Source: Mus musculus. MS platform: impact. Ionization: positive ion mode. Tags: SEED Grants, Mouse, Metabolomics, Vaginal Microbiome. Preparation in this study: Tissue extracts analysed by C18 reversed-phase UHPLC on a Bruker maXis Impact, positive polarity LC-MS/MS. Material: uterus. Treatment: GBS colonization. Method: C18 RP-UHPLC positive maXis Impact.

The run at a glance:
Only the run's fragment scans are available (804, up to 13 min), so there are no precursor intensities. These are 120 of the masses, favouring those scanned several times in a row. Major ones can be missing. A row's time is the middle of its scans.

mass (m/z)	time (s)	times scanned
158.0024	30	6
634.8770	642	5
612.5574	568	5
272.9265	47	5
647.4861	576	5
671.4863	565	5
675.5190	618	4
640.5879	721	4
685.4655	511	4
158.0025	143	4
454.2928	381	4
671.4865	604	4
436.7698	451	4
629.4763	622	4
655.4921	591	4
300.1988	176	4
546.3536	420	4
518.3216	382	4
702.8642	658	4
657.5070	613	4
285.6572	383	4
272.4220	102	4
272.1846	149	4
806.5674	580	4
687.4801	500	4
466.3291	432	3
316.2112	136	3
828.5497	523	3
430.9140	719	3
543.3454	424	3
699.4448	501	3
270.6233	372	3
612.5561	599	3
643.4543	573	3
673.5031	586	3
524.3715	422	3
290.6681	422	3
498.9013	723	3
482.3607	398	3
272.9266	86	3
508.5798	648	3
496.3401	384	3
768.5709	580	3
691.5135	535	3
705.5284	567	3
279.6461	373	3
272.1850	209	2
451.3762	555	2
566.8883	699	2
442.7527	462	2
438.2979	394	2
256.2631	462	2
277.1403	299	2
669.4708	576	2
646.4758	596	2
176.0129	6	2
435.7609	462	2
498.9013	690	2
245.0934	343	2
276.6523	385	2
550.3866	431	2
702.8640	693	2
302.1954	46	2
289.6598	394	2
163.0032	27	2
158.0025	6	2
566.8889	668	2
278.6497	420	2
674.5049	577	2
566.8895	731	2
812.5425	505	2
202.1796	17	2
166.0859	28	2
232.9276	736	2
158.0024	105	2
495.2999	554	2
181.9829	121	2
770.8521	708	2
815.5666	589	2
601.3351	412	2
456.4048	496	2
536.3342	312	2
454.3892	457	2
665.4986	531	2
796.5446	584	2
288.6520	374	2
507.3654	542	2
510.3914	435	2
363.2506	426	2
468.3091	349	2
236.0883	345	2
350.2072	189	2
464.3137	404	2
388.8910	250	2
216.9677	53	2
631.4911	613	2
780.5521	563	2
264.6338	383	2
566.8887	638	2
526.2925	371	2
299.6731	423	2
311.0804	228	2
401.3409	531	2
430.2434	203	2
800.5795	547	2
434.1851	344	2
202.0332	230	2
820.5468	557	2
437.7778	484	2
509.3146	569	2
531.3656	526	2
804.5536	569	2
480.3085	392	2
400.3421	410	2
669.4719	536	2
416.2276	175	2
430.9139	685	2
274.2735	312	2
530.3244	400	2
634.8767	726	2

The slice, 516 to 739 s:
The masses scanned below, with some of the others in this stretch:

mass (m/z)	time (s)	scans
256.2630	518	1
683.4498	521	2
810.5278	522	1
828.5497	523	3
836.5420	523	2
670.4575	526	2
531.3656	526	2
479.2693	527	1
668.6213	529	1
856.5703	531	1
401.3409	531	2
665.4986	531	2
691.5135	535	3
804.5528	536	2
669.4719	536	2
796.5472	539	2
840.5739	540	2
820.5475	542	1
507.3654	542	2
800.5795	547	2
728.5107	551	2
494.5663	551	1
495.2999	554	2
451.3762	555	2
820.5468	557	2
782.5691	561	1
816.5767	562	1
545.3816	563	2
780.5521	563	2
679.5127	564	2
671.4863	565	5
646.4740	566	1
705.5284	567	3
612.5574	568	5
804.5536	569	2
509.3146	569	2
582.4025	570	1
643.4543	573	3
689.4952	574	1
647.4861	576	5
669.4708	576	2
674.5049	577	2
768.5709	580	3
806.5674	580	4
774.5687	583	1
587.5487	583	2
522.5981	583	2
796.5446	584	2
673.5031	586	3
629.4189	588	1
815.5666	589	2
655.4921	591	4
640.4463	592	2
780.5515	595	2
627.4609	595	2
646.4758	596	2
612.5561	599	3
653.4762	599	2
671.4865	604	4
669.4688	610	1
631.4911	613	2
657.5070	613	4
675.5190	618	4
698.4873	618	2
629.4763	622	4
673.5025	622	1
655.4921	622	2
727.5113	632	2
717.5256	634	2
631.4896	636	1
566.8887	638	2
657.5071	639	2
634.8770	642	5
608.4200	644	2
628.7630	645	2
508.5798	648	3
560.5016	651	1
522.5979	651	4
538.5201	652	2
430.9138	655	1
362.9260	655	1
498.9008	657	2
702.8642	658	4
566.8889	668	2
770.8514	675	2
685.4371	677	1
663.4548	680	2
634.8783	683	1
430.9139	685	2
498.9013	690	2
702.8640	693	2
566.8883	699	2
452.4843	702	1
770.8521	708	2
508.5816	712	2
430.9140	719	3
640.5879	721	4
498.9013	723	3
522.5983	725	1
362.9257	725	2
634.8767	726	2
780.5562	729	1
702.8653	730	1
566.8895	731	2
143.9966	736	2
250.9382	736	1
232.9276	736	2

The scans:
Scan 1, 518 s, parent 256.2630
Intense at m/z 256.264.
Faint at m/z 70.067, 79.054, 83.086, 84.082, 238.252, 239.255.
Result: C16H34NO+; most likely C16H33NO as [M+H]+. No structure assigned.

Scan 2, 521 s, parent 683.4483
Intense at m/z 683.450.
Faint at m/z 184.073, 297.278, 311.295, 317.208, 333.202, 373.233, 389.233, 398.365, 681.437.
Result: C39H64NaO8+; most likely C39H64O8 as [M+Na]+. No structure assigned.
Peak formulas, by exact mass:
  297.278 C19H37O2+
  311.295 C20H39O2+
  317.208 C18H30NaO3+
  333.202 C18H30NaO4+
  373.233 C21H34NaO4+
  389.233 C23H33O5+
  683.450 C39H64NaO8+ (precursor)
Possible structures for C39H64O8 [M+Na]+ (probability):
  CCCc1oc(CCCCCCCCC(=O)OCC(CO)OC(=O)CCCCCCCCc2oc(CCCO)c(C)c2C)c(C)c1C (in silico), p=7%
  CCCc1oc(CCCCCCCCC(=O)OCC(CO)OC(=O)CCCCCCCCc2oc(CCC)c(CO)c2C)c(C)c1C (in silico), p=4%
  not listed, p=89%

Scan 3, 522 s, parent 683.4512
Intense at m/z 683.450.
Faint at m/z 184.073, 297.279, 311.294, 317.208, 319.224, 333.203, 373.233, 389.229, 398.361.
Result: C39H64NaO8+; most likely C39H64O8 as [M+Na]+. No structure assigned.
Peak formulas, by exact mass:
  297.279 C19H37O2+
  311.294 C20H39O2+
  317.208 C18H30NaO3+
  319.224 C18H32NaO3+
  333.203 C18H30NaO4+
  373.233 C21H34NaO4+
  389.229 C21H34NaO5+
  683.450 C39H64NaO8+ (precursor)
Possible structures for C39H64O8 [M+Na]+ (probability):
  CCCc1oc(CCCCCCCCC(=O)OCC(CO)OC(=O)CCCCCCCCc2oc(CCCO)c(C)c2C)c(C)c1C (in silico), p=7%
  CCCc1oc(CCCCCCCCC(=O)OCC(CO)OC(=O)CCCCCCCCc2oc(CCC)c(CO)c2C)c(C)c1C (in silico), p=4%
  not listed, p=89%

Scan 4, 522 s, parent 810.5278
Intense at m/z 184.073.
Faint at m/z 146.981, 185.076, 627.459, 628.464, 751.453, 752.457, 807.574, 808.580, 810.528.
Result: C44H77NO10P+; most likely C44H76NO10P as [M+H]+. No structure assigned. Likely class: Glycerophospholipids. This scan alone may not settle the call.
Peak formulas, by exact mass:
  184.073 C5H15NO4P+
  751.453 C41H68O10P+ (loss of C3H9N)
  810.528 C44H77NO10P+ (precursor)
Possible structures (probability):
  CCCCCCCCCCCCCCCC(=O)OCC(COP(=O)([O-])OCC[N+](C)(C)C)OC(=O)CCCC=CCC1C=CC(=O)C1=CC1OC1CCCCC as [M+H]+, p=3%
  CCCCCC=CC=CC(=O)CCCCCCCC(=O)OC(COC(=O)CCCCCCCCc1oc(CCC)c(C)c1C)COP(=O)(O)OCC[N+](C)(C)C as [M+H]+, p=3%
  CCC=CCC(O)C=CC=CCCCCCCCC(=O)OC(COC(=O)CCCCCCCCc1oc(CCC)c(C)c1C)COP(=O)(O)OCC[N+](C)(C)C as [M+H]+, p=3%
  CCC=CCC(O)C=CC=CCCCCCCCC(=O)OCC(COP(=O)(O)OCC[N+](C)(C)C)OC(=O)CCCCCCCCc1oc(CCC)c(C)c1C as [M+H]+, p=3%
  not listed, p=88%

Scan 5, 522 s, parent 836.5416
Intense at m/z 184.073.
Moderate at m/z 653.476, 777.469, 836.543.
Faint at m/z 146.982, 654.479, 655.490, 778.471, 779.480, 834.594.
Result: Tentatively CCCc1oc(CCCCCCCCC(=O)OCC(COP(=O)([O-])OCC[N+](C)(C)C)OC(=O)CCCC=CCC=CCC=CCC=CCCCCCO)c(C)c1C or a related isomer (C46H78NO10P, [M+H]+). Likely class: Glycerophospholipids. This scan alone may not settle the call.
Peak formulas, by exact mass:
  184.073 C5H15NO4P+
  777.469 C43H70O10P+ (loss of C3H9N)
  836.543 C46H79NO10P+ (precursor)

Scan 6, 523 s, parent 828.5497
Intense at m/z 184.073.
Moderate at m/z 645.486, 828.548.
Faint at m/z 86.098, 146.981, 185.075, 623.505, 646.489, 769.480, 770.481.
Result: Tentative composition C46H80NNaO8P+. Likely class: Glycerophospholipids.
Peak formulas, by exact mass:
  146.981 C2H5NaO4P+
  769.480 C43H71NaO8P+ (loss of C3H9N)
  828.548 C46H80NNaO8P+ (precursor)

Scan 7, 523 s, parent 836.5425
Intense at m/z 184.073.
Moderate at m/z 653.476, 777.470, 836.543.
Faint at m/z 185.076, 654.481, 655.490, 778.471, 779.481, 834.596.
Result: Tentatively CCCc1oc(CCCCCCCCC(=O)OCC(COP(=O)([O-])OCC[N+](C)(C)C)OC(=O)CCCC=CCC=CCC=CCC=CCCCCCO)c(C)c1C or a related isomer (C46H78NO10P, [M+H]+). Likely class: Glycerophospholipids. This scan alone may not settle the call.
Peak formulas, by exact mass:
  184.073 C5H15NO4P+
  777.470 C43H70O10P+ (loss of C3H9N)
  779.481 C43H72O10P+ (loss of C3H7N)
  836.543 C46H79NO10P+ (precursor)

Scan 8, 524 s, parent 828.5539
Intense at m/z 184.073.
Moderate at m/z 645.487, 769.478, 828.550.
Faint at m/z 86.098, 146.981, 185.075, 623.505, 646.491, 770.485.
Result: Tentative composition C46H80NNaO8P+. Likely class: Glycerophospholipids.
Peak formulas, by exact mass:
  146.981 C2H5NaO4P+
  769.478 C43H71NaO8P+ (loss of C3H9N)
  828.550 C46H80NNaO8P+ (precursor)

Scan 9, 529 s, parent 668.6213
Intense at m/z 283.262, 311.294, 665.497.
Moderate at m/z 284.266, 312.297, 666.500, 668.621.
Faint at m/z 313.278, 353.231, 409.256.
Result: Tentative composition C41H82NO5+. This scan alone may not settle the call.

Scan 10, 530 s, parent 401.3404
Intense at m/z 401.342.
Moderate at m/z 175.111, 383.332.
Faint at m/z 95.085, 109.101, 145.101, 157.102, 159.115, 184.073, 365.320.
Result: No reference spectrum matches. No confident formula. Mass differences fit 2 H2O to 365.320.

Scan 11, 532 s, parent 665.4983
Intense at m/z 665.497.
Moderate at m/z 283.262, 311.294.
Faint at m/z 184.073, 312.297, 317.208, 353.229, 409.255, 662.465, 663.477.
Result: Tentative composition C37H70NaO8+.
Peak formulas, by exact mass:
  283.262 C18H35O2+
  311.294 C20H39O2+
  317.208 C18H30NaO3+
  353.229 C18H34NaO5+
  409.255 C21H38NaO6+
  665.497 C37H70NaO8+ (precursor)

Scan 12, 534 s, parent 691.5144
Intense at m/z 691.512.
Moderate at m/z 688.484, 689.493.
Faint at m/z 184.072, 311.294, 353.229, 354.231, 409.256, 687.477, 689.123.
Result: C39H72NaO8+; most likely C39H72O8 as [M+Na]+. No structure assigned.

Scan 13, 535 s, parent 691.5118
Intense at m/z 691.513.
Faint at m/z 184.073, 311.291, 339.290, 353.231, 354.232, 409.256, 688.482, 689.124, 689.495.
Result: Tentative composition C39H72NaO8+.

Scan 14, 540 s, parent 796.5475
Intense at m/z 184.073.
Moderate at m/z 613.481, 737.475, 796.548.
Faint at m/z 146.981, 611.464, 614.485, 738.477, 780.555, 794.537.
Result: Tentative composition C42H80NNaO9P+. Likely class: Glycerophospholipids.
Peak formulas, by exact mass:
  146.981 C2H5NaO4P+
  737.475 C39H71NaO9P+ (loss of C3H9N)
  796.548 C42H80NNaO9P+ (precursor)

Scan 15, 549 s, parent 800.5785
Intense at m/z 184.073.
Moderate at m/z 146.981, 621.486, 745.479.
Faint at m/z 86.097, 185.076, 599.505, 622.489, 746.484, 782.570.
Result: A weak lead: PC 36:3;O, C44H82NO9P, [M+H]+.
Peak formulas, by exact mass:
  86.097 C5H12N+
  184.073 C5H15NO4P+
  782.570 C44H81NO8P+ (loss of H2O)

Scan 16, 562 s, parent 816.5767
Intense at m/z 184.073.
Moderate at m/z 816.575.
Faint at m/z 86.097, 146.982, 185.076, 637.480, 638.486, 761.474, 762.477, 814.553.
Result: Tentative composition C44H83NO10P+. Likely class: Glycerophospholipids.
Peak formulas, by exact mass:
  184.073 C5H15NO4P+
  816.575 C44H83NO10P+ (precursor)

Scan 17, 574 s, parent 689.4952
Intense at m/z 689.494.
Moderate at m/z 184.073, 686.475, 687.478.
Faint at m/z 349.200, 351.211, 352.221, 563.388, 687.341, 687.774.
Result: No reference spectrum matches. Candidate ion formulas, none certain: C39H70NaO8+ 0.24.

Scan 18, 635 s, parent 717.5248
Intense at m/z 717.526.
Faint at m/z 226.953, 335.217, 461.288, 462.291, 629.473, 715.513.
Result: C41H74NaO8+; most likely C41H74O8 as [M+Na]+. No structure assigned.

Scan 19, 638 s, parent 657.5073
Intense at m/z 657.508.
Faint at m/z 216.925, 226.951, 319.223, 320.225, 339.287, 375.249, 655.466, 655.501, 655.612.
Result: Tentative composition C39H70NaO6+.
Peak formulas, by exact mass:
  319.223 C18H32NaO3+
  339.287 C19H40NaO3+
  375.249 C21H36NaO4+
  657.508 C39H70NaO6+ (precursor)

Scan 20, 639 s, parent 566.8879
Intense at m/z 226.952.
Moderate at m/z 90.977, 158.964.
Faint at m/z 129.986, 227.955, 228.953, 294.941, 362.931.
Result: Reads as salt cluster ion.

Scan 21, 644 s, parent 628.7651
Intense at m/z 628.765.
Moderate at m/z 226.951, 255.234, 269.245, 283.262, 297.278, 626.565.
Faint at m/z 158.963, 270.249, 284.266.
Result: Reads as inorganic or metal-containing ion. This scan alone may not settle the call.

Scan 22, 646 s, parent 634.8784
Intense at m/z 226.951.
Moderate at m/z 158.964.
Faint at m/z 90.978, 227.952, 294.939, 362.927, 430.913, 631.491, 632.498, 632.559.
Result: Reads as salt cluster ion.

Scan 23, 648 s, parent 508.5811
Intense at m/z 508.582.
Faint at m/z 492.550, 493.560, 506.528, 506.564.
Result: Ion formula C35H74N+; adduct and structure open. This scan alone may not settle the call.

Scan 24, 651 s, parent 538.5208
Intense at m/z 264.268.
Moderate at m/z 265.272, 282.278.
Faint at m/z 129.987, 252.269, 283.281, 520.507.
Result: Fragments are those of a ceramide. Mass fits Cer 18:1;O2/16:0, C34H67NO3, as [M+H]+. Double-bond positions are not determined.
Peak formulas, by exact mass:
  252.269 C17H34N+
  264.268 C18H34N+
  282.278 C18H36NO+

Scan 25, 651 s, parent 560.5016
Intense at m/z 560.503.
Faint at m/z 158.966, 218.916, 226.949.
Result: Elutes with scan 24, and together they fit one molecule, C34H67NO3, as [M+H]+ there and [M+Na]+ here. So this ion is probably C34H67NNaO3+.

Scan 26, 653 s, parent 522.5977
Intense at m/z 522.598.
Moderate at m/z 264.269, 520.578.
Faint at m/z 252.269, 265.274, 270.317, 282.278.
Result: Tentative composition C36H76N+.

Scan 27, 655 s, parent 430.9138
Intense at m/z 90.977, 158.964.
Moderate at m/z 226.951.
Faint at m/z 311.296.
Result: Reads as salt cluster ion.

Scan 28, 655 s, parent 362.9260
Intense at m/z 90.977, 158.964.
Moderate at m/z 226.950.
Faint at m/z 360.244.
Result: Reads as salt cluster ion.

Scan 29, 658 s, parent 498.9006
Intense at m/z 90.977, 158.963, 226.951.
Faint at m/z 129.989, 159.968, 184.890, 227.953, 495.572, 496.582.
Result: Reads as salt cluster ion.

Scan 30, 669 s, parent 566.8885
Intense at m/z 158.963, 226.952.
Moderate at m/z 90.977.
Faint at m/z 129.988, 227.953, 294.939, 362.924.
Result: Reads as salt cluster ion.

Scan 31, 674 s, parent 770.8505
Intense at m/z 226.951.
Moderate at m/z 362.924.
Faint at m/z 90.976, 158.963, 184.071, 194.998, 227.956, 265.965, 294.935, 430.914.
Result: Reads as salt cluster ion. This scan alone may not settle the call.

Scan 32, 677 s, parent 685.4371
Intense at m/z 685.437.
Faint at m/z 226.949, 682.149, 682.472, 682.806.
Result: Ion formula C42H63NaO4P+; adduct and structure open. This ion alone may not settle the call.

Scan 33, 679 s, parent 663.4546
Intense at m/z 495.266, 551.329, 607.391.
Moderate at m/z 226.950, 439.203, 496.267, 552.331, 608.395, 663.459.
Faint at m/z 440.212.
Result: C42H63O4P, seen as [M+H]+. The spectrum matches Tris(2,4-di-tert-butylphenyl)phosphate, CC(C)(C)c1ccc(OP(=O)(Oc2ccc(C(C)(C)C)cc2C(C)(C)C)Oc2ccc(C(C)(C)C)cc2C(C)(C)C)c(C(C)(C)C)c1 (MSI level 2). Belongs to Organic acids and derivatives > Organic phosphoric acids and derivatives.
Peak formulas, by exact mass:
  439.203 C26H32O4P+
  440.212 C26H33O4P+•
  495.266 C30H40O4P+ (loss of C12H24)
  551.329 C34H48O4P+ (loss of C8H16)
  607.391 C38H56O4P+ (loss of C4H8)
  663.459 C42H64O4P+ (precursor)

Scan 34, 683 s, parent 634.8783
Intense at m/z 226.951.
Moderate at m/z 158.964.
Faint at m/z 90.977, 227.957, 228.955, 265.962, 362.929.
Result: Reads as salt cluster ion.

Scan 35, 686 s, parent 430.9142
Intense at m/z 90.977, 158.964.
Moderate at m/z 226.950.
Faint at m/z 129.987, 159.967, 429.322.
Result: Reads as salt cluster ion.

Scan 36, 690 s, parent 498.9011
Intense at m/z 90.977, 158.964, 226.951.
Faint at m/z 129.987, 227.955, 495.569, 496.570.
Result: Reads as salt cluster ion.

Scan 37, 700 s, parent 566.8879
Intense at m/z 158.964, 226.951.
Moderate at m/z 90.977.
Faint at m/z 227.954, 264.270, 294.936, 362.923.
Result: Reads as salt cluster ion.

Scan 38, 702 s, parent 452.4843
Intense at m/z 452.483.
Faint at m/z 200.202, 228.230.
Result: Tentative composition C30H62NO+. This scan alone may not settle the call.

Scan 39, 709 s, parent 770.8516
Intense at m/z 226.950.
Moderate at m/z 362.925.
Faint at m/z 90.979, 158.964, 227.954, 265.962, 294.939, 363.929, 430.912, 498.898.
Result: Reads as salt cluster ion. This scan alone may not settle the call.

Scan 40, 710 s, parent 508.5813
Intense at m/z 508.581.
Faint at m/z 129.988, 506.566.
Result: Tentative composition C35H74N+. This scan alone may not settle the call.

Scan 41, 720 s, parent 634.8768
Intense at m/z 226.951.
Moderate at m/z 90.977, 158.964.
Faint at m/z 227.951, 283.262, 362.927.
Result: Reads as salt cluster ion.

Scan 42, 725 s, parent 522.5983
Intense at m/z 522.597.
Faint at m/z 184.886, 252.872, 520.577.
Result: Ion formula C36H76N+; adduct and structure open. This scan alone may not settle the call.

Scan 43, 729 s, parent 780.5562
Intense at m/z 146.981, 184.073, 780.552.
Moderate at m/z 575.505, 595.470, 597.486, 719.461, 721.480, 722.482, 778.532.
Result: A weak lead: PC 36:5, C44H78NO8P, [M+H]+.
Peak formulas, by exact mass:
  184.073 C5H15NO4P+
  721.480 C41H70O8P+ (loss of C3H9N)
  780.552 C44H79NO8P+ (precursor)

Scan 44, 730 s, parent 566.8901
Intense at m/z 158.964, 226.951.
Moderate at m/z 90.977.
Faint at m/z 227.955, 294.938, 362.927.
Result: Reads as salt cluster ion.

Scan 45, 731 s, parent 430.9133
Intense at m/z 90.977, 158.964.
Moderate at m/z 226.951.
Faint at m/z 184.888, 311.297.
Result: Reads as salt cluster ion.

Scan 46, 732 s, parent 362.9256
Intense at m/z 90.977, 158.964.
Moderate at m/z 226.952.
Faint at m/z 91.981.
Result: Reads as salt cluster ion.

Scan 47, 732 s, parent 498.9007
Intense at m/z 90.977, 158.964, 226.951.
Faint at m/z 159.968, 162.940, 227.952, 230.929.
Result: Reads as salt cluster ion.

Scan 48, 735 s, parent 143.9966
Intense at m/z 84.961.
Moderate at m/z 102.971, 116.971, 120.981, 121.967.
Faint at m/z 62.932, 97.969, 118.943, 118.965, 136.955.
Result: Reads as inorganic or metal-containing ion.

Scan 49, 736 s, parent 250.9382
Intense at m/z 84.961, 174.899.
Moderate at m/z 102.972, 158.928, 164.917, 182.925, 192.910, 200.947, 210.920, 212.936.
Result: Reads as inorganic or metal-containing ion.

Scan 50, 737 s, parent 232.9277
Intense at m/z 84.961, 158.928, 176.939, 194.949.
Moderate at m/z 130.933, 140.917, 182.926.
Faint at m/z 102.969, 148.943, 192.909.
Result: Reads as inorganic or metal-containing ion.

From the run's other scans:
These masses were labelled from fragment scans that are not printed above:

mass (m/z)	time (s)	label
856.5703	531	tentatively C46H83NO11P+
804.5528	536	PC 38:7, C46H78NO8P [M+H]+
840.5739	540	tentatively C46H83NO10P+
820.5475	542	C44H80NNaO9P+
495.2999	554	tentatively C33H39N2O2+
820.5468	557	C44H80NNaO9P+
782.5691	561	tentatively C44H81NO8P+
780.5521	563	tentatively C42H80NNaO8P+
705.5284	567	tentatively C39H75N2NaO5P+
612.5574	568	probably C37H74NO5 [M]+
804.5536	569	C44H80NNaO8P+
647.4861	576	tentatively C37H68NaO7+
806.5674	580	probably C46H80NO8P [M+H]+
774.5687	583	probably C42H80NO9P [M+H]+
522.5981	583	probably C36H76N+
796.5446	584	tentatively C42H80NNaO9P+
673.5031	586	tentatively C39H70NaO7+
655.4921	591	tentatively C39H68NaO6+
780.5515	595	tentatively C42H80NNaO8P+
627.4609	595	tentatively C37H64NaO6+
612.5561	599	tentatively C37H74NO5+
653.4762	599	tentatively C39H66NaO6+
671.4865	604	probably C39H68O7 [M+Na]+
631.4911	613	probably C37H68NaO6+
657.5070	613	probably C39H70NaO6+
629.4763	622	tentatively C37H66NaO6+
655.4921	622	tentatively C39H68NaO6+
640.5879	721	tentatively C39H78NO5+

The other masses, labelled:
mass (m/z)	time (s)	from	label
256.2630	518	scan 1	probably C16H33NO [M+H]+
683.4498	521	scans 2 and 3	probably C39H64O8 [M+Na]+
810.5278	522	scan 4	probably C44H76NO10P [M+H]+
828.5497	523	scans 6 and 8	tentatively C46H80NNaO8P+
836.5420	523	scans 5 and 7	tentatively CCCc1oc(CCCCCCCCC(=O)OCC(COP(=O)([O-])OCC[N+](C)(C)C)OC(=O)CCCC=CCC=CCC=CCC=CCCCCCO)c(C)c1C or an isomer, C46H78NO10P [M+H]+
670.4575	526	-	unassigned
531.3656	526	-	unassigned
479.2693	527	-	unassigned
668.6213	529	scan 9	tentatively C41H82NO5+
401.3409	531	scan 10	unassigned
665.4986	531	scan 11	tentatively C37H70NaO8+
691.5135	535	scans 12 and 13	probably C39H72O8 [M+Na]+
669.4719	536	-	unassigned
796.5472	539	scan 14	tentatively C42H80NNaO9P+
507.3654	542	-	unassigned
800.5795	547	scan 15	tentatively PC 36:3;O, C44H82NO9P [M+H]+
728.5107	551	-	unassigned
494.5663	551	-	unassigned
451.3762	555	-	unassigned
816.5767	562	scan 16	tentatively C44H83NO10P+
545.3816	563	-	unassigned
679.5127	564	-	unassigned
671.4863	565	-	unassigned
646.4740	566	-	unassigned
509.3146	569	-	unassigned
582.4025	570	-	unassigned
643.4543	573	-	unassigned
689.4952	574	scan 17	unassigned
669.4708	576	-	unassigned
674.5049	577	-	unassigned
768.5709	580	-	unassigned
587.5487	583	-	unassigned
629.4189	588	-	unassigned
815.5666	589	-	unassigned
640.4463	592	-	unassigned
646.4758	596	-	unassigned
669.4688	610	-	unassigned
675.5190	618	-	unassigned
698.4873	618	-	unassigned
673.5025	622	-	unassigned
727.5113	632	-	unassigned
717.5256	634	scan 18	probably C41H74O8 [M+Na]+
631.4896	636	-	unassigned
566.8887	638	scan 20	probably a salt cluster ion
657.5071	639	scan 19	tentatively C39H70NaO6+
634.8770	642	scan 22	probably a salt cluster ion
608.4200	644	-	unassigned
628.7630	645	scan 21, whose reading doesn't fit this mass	unassigned
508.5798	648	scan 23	probably C35H74N+
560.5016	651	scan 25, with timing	probably [M+Na]+ of the molecule that gives 538.5201 (Cer 18:1;O2/16:0)
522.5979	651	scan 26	tentatively C36H76N+
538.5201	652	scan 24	Cer 18:1;O2/16:0, C34H67NO3 [M+H]+
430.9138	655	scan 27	probably a salt cluster ion
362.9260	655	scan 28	probably a salt cluster ion
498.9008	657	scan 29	probably a salt cluster ion
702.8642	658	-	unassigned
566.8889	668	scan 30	probably a salt cluster ion
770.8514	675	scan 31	probably a salt cluster ion
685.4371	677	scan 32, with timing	probably [M+Na]+ of the molecule that gives 663.4548 (putatively Tris(2,4-di-tert-butylphenyl)phosphate), usually a lab contaminant
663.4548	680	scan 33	putatively Tris(2,4-di-tert-butylphenyl)phosphate, C42H63O4P [M+H]+, usually a lab contaminant
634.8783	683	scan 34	probably a salt cluster ion
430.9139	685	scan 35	probably a salt cluster ion
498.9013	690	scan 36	probably a salt cluster ion
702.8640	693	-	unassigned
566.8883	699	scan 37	probably a salt cluster ion
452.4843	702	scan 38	tentatively C30H62NO+
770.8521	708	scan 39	probably a salt cluster ion
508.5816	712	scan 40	tentatively C35H74N+
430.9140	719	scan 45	probably a salt cluster ion
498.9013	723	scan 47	probably a salt cluster ion
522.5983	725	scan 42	probably C36H76N+
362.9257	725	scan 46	probably a salt cluster ion
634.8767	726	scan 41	probably a salt cluster ion
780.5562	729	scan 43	tentatively PC 36:5, C44H78NO8P [M+H]+
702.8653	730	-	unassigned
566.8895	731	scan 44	probably a salt cluster ion
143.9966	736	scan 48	probably an inorganic or metal-containing ion
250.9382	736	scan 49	probably an inorganic or metal-containing ion
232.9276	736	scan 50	probably an inorganic or metal-containing ion

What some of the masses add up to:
- At 652 s, 2 masses probably come from one molecule, Cer 18:1;O2/16:0 (C34H67NO3): 538.5201 [M+H]+ and 560.5016 [M+Na]+.
- At 680 s, 2 masses probably come from one molecule, putatively Tris(2,4-di-tert-butylphenyl)phosphate (C42H63O4P), usually a lab contaminant: 663.4548 [M+H]+ and 685.4371 [M+Na]+.